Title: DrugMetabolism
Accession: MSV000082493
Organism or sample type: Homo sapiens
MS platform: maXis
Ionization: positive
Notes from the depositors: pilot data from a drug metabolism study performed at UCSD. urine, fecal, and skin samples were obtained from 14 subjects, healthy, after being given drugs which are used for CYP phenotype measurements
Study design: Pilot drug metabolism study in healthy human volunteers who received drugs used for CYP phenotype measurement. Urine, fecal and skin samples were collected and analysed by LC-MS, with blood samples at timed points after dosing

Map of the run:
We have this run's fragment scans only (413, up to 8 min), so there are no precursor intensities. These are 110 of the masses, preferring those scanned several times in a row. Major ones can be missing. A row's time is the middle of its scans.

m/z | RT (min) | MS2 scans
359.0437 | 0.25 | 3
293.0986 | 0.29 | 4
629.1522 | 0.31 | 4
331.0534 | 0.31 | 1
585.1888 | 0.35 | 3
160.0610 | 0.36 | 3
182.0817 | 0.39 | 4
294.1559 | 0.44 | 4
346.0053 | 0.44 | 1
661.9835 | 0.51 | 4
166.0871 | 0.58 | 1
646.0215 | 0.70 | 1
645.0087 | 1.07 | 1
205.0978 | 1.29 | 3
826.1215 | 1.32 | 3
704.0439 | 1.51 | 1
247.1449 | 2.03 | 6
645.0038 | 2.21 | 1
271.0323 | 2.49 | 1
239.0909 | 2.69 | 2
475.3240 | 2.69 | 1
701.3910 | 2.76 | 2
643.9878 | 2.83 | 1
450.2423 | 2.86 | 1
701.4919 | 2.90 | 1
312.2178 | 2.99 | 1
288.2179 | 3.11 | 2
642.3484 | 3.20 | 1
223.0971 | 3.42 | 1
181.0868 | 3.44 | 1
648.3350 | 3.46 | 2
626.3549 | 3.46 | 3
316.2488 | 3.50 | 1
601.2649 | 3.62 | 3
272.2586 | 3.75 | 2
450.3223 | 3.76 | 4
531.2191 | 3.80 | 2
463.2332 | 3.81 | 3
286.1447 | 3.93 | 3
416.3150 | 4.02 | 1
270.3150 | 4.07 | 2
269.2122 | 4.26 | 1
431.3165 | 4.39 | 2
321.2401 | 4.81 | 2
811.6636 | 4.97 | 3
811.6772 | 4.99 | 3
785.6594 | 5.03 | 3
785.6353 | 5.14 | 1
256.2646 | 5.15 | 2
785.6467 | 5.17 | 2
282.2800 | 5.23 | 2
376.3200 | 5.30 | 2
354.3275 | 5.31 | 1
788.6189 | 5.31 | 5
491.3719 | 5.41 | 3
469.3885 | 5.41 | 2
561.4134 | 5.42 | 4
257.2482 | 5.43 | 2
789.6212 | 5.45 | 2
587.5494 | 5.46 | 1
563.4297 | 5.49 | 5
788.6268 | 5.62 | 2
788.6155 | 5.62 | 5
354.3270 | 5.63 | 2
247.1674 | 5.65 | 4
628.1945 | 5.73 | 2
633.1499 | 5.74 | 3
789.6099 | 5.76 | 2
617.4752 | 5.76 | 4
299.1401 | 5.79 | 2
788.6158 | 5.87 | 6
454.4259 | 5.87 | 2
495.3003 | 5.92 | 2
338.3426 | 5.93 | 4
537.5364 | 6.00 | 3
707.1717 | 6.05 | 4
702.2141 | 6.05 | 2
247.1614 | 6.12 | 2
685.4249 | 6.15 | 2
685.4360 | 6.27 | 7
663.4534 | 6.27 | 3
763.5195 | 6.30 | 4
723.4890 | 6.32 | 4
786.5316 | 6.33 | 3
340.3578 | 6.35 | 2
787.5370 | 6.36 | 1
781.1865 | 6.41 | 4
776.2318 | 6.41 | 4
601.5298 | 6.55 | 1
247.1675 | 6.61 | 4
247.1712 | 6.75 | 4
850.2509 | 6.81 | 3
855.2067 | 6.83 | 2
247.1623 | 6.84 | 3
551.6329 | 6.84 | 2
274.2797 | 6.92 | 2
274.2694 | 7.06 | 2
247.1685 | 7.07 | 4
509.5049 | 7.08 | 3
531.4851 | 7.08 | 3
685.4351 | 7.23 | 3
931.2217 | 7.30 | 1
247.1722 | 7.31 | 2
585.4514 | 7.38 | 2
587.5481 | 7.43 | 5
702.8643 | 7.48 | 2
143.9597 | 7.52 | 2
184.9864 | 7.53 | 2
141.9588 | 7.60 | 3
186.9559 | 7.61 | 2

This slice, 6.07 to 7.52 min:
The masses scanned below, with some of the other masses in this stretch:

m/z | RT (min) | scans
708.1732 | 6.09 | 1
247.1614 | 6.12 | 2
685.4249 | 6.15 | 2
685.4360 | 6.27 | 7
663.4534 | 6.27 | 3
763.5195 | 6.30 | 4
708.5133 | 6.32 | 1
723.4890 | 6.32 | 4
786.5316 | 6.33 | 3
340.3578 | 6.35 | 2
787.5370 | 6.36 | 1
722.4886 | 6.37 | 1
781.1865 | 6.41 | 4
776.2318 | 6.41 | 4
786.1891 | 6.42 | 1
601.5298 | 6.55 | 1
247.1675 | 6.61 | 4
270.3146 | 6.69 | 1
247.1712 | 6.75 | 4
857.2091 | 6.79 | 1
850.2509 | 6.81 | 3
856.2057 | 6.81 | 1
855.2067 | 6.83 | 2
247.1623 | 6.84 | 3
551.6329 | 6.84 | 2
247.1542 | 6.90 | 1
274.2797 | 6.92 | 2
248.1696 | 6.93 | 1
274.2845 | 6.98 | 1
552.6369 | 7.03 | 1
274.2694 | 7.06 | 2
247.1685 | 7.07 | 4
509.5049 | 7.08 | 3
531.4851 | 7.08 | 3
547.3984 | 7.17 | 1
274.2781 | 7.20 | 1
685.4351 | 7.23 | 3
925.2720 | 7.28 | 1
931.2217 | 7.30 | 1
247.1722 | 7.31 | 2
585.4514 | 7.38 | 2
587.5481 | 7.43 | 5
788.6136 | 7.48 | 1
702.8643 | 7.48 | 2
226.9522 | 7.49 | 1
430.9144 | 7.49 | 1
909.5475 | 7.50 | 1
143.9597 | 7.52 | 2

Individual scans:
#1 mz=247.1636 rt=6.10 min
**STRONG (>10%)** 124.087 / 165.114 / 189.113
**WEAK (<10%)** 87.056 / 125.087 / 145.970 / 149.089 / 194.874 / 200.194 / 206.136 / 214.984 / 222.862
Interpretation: Best ion formula, uncertain: C12H19N6+. This scan alone may not settle the call.
Fragment ions: m/z 189.113 C10H13N4+ loss of C2H6N2; m/z 165.114 C8H13N4+ loss of C4H6N2; m/z 124.087 C6H10N3+

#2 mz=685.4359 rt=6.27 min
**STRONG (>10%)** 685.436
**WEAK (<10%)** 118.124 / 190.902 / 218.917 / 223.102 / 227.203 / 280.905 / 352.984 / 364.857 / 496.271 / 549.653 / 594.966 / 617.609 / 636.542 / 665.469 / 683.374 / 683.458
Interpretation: Composition C42H63NaO4P+; not identified further. This ion alone may not settle the call.

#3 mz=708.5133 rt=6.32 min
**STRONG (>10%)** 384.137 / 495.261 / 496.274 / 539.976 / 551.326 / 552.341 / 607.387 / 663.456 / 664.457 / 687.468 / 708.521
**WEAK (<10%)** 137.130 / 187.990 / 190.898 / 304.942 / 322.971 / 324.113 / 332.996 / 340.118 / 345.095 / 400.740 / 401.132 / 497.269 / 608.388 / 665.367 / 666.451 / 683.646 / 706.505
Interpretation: Best ion formula, uncertain: C37H75NO9P+. This scan alone may not settle the call.
Fragment ions: m/z 708.521 precursor; m/z 663.456 C35H68O9P+ loss of C2H7N

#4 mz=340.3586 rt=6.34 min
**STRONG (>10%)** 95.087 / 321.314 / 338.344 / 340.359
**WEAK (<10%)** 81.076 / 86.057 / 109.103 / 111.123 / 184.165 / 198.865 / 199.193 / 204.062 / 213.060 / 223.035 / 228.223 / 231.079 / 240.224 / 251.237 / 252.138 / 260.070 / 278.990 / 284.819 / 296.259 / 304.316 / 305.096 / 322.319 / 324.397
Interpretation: Best ion formula, uncertain: C22H46NO+. This scan alone may not settle the call.

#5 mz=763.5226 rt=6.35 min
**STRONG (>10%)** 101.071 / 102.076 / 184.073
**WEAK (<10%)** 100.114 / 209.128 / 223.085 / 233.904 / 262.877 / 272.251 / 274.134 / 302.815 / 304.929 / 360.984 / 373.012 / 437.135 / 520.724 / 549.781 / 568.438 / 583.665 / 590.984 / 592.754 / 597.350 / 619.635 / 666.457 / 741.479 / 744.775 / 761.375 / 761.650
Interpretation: Best ion formula, uncertain: C42H77NaO8P+. This ion alone may not settle the call.

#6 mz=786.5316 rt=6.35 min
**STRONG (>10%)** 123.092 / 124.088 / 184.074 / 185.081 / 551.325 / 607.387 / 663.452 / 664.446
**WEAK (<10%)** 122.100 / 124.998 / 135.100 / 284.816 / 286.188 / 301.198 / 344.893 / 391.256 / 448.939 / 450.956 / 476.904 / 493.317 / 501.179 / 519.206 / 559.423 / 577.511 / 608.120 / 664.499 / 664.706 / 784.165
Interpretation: Best ion formula, uncertain: C42H77NO10P+. Likely class: Glycerophospholipids. This scan alone may not settle the call.
Fragment ions: m/z 663.452 C35H68O9P+; m/z 493.317 C28H45O7+; m/z 301.198 C16H29O5+; m/z 185.081 C9H13O4+; m/z 135.100 C6H15O3+; m/z 124.998 C2H6O4P+

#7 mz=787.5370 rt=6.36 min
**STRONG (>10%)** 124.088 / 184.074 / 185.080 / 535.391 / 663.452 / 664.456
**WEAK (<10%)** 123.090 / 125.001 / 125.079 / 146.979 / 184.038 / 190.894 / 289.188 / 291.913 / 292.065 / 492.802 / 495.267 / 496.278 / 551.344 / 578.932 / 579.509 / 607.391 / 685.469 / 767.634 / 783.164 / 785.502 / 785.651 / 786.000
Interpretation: Best ion formula, uncertain: C42H77NO10P+. The selected precursor is its M+1 isotope peak.

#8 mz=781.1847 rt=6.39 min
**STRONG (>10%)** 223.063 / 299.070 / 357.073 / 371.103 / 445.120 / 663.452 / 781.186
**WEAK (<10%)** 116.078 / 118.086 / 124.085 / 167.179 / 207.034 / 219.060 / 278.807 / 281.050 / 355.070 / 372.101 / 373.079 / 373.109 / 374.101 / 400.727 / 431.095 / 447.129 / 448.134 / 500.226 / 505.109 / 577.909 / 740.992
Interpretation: Small ions: 167.179 C12H23+, 118.086 C5H12NO2+. No formula scored well. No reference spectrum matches.

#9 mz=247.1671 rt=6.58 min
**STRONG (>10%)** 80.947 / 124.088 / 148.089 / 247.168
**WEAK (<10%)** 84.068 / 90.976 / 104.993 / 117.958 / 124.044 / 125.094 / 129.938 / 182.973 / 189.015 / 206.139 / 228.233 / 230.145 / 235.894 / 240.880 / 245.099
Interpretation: Best ion formula, uncertain: C12H19N6+. This scan alone may not settle the call.
Fragment ions: m/z 247.168 precursor; m/z 206.139 C10H16N5+ loss of C2H3N; m/z 124.088 C6H10N3+

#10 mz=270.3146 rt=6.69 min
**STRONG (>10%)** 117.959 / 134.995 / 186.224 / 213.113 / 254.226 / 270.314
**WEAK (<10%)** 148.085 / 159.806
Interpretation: Best ion formula, uncertain: C18H40N+.

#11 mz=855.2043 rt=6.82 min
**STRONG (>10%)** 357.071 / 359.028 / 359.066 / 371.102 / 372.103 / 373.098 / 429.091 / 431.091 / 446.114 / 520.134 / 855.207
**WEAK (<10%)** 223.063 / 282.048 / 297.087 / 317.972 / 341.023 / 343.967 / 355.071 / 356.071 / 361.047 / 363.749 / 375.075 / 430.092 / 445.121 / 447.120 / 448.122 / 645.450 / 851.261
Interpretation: Reads as siloxane background ion. This scan alone may not settle the call.

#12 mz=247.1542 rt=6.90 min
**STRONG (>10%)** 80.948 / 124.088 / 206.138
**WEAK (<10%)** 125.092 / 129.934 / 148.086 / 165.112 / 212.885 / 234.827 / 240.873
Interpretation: Candidate ion formulas, none certain: C13H19N4O+, score 0.33; C12H23O5+, score 0.32. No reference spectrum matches.

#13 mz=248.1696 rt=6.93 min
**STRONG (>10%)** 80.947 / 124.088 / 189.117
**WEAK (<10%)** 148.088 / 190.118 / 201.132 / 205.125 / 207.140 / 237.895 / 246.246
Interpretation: Best ion formula, uncertain: C12H19N6+. The selected precursor is its M+1 isotope peak.

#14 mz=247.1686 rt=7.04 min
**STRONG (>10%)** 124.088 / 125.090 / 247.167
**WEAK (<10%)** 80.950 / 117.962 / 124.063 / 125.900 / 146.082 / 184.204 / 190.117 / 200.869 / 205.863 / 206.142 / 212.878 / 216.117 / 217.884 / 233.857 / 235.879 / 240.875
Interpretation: Composition C12H19N6+; not identified further. This scan alone may not settle the call.
Fragment ions: m/z 247.167 precursor; m/z 124.088 C6H10N3+

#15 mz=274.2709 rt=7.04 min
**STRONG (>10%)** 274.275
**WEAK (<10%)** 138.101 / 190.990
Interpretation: Best ion formula, uncertain: C16H36NO2+. This scan alone may not settle the call.

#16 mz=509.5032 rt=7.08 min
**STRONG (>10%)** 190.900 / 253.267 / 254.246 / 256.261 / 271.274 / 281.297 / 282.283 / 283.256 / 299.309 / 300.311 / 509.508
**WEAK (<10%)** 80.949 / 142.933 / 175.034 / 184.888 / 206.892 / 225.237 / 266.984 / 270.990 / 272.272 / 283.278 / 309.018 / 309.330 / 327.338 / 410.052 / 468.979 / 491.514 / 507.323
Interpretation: Composition C32H65N2O2+; not identified further. This scan alone may not settle the call.

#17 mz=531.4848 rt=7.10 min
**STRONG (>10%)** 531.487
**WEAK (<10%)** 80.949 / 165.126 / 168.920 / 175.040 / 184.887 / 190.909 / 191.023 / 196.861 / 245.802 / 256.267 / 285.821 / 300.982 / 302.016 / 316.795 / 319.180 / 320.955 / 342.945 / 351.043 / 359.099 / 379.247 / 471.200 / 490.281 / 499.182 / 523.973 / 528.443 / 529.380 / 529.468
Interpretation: Composition C32H64N2NaO2+; not identified further. This ion alone may not settle the call.

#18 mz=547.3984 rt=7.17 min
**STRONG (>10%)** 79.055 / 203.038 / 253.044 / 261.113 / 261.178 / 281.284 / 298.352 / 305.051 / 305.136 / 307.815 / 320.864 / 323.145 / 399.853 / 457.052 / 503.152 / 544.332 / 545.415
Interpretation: Best ion formula, uncertain: C33H55O6+. Some main peaks are unassigned, so the spectrum may be mixed.

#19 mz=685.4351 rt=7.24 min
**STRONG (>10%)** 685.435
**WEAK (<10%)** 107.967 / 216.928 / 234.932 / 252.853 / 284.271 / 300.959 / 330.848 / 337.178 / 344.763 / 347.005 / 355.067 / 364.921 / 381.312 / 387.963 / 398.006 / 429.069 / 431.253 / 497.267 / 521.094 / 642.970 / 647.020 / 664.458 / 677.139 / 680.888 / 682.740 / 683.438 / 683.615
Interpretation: Best ion formula, uncertain: C42H63NaO4P+. This ion alone may not settle the call.

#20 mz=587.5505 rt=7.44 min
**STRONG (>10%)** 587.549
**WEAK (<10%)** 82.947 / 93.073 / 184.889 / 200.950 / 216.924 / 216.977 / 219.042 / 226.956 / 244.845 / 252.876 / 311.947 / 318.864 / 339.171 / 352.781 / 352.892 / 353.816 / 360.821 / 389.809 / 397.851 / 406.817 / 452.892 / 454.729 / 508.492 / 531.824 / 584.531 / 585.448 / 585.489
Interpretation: Composition C36H72N2NaO2+; not identified further. This ion alone may not settle the call.

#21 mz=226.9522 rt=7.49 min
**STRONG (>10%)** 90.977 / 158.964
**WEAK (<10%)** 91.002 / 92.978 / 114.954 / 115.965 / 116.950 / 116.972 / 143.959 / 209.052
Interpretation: Reads as salt cluster ion.

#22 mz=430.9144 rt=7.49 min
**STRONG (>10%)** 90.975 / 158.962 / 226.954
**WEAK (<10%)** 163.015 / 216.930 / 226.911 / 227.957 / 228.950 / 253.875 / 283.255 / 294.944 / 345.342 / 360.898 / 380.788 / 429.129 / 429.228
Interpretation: Reads as salt cluster ion.

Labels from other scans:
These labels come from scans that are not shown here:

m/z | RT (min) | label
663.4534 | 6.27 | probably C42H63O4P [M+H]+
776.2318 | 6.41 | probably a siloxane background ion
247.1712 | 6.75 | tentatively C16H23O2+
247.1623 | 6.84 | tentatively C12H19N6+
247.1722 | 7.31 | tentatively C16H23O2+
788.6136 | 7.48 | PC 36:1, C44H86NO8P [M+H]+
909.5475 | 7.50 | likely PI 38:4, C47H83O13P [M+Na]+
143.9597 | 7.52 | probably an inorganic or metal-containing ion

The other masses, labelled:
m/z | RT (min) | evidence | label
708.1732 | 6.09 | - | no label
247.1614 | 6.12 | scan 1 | tentatively C12H19N6+
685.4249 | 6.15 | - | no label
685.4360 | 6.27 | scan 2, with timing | probably [M+Na]+ of the molecule that gives 663.4534 (C42H63O4P)
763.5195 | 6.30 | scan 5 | tentatively C42H77NaO8P+
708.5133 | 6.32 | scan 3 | tentatively C37H75NO9P+
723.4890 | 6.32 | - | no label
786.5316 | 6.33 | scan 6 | tentatively C42H77NO10P+
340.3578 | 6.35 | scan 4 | tentatively C22H46NO+
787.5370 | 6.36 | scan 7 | perhaps an isotope peak of C42H77NO10P+
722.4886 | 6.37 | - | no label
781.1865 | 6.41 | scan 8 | no label
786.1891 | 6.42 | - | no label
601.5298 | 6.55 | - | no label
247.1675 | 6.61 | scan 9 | tentatively C12H19N6+
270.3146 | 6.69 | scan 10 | tentatively C18H40N+
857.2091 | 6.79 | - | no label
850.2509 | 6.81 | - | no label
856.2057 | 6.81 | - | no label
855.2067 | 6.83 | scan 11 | probably a siloxane background ion
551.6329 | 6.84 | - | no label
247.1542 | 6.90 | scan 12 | no label
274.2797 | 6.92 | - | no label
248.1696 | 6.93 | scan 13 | perhaps an isotope peak of C12H19N6+
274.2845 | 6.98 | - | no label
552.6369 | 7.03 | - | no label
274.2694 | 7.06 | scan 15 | tentatively C16H36NO2+
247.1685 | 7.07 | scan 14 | probably C12H19N6+
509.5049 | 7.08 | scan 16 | probably C32H65N2O2+
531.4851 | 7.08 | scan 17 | probably C32H64N2NaO2+
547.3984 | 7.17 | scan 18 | tentatively C33H55O6+ (the spectrum may be mixed)
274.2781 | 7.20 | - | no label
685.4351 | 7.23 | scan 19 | tentatively C42H63NaO4P+
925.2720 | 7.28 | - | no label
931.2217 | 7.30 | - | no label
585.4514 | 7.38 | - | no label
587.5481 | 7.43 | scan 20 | probably C36H72N2NaO2+
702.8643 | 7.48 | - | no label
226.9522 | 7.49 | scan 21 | probably a salt cluster ion
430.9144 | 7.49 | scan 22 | probably a salt cluster ion

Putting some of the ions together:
- At 6.27 min, 2 masses probably come from one molecule, C42H63O4P: 663.4534 [M+H]+ and 685.4360 [M+Na]+.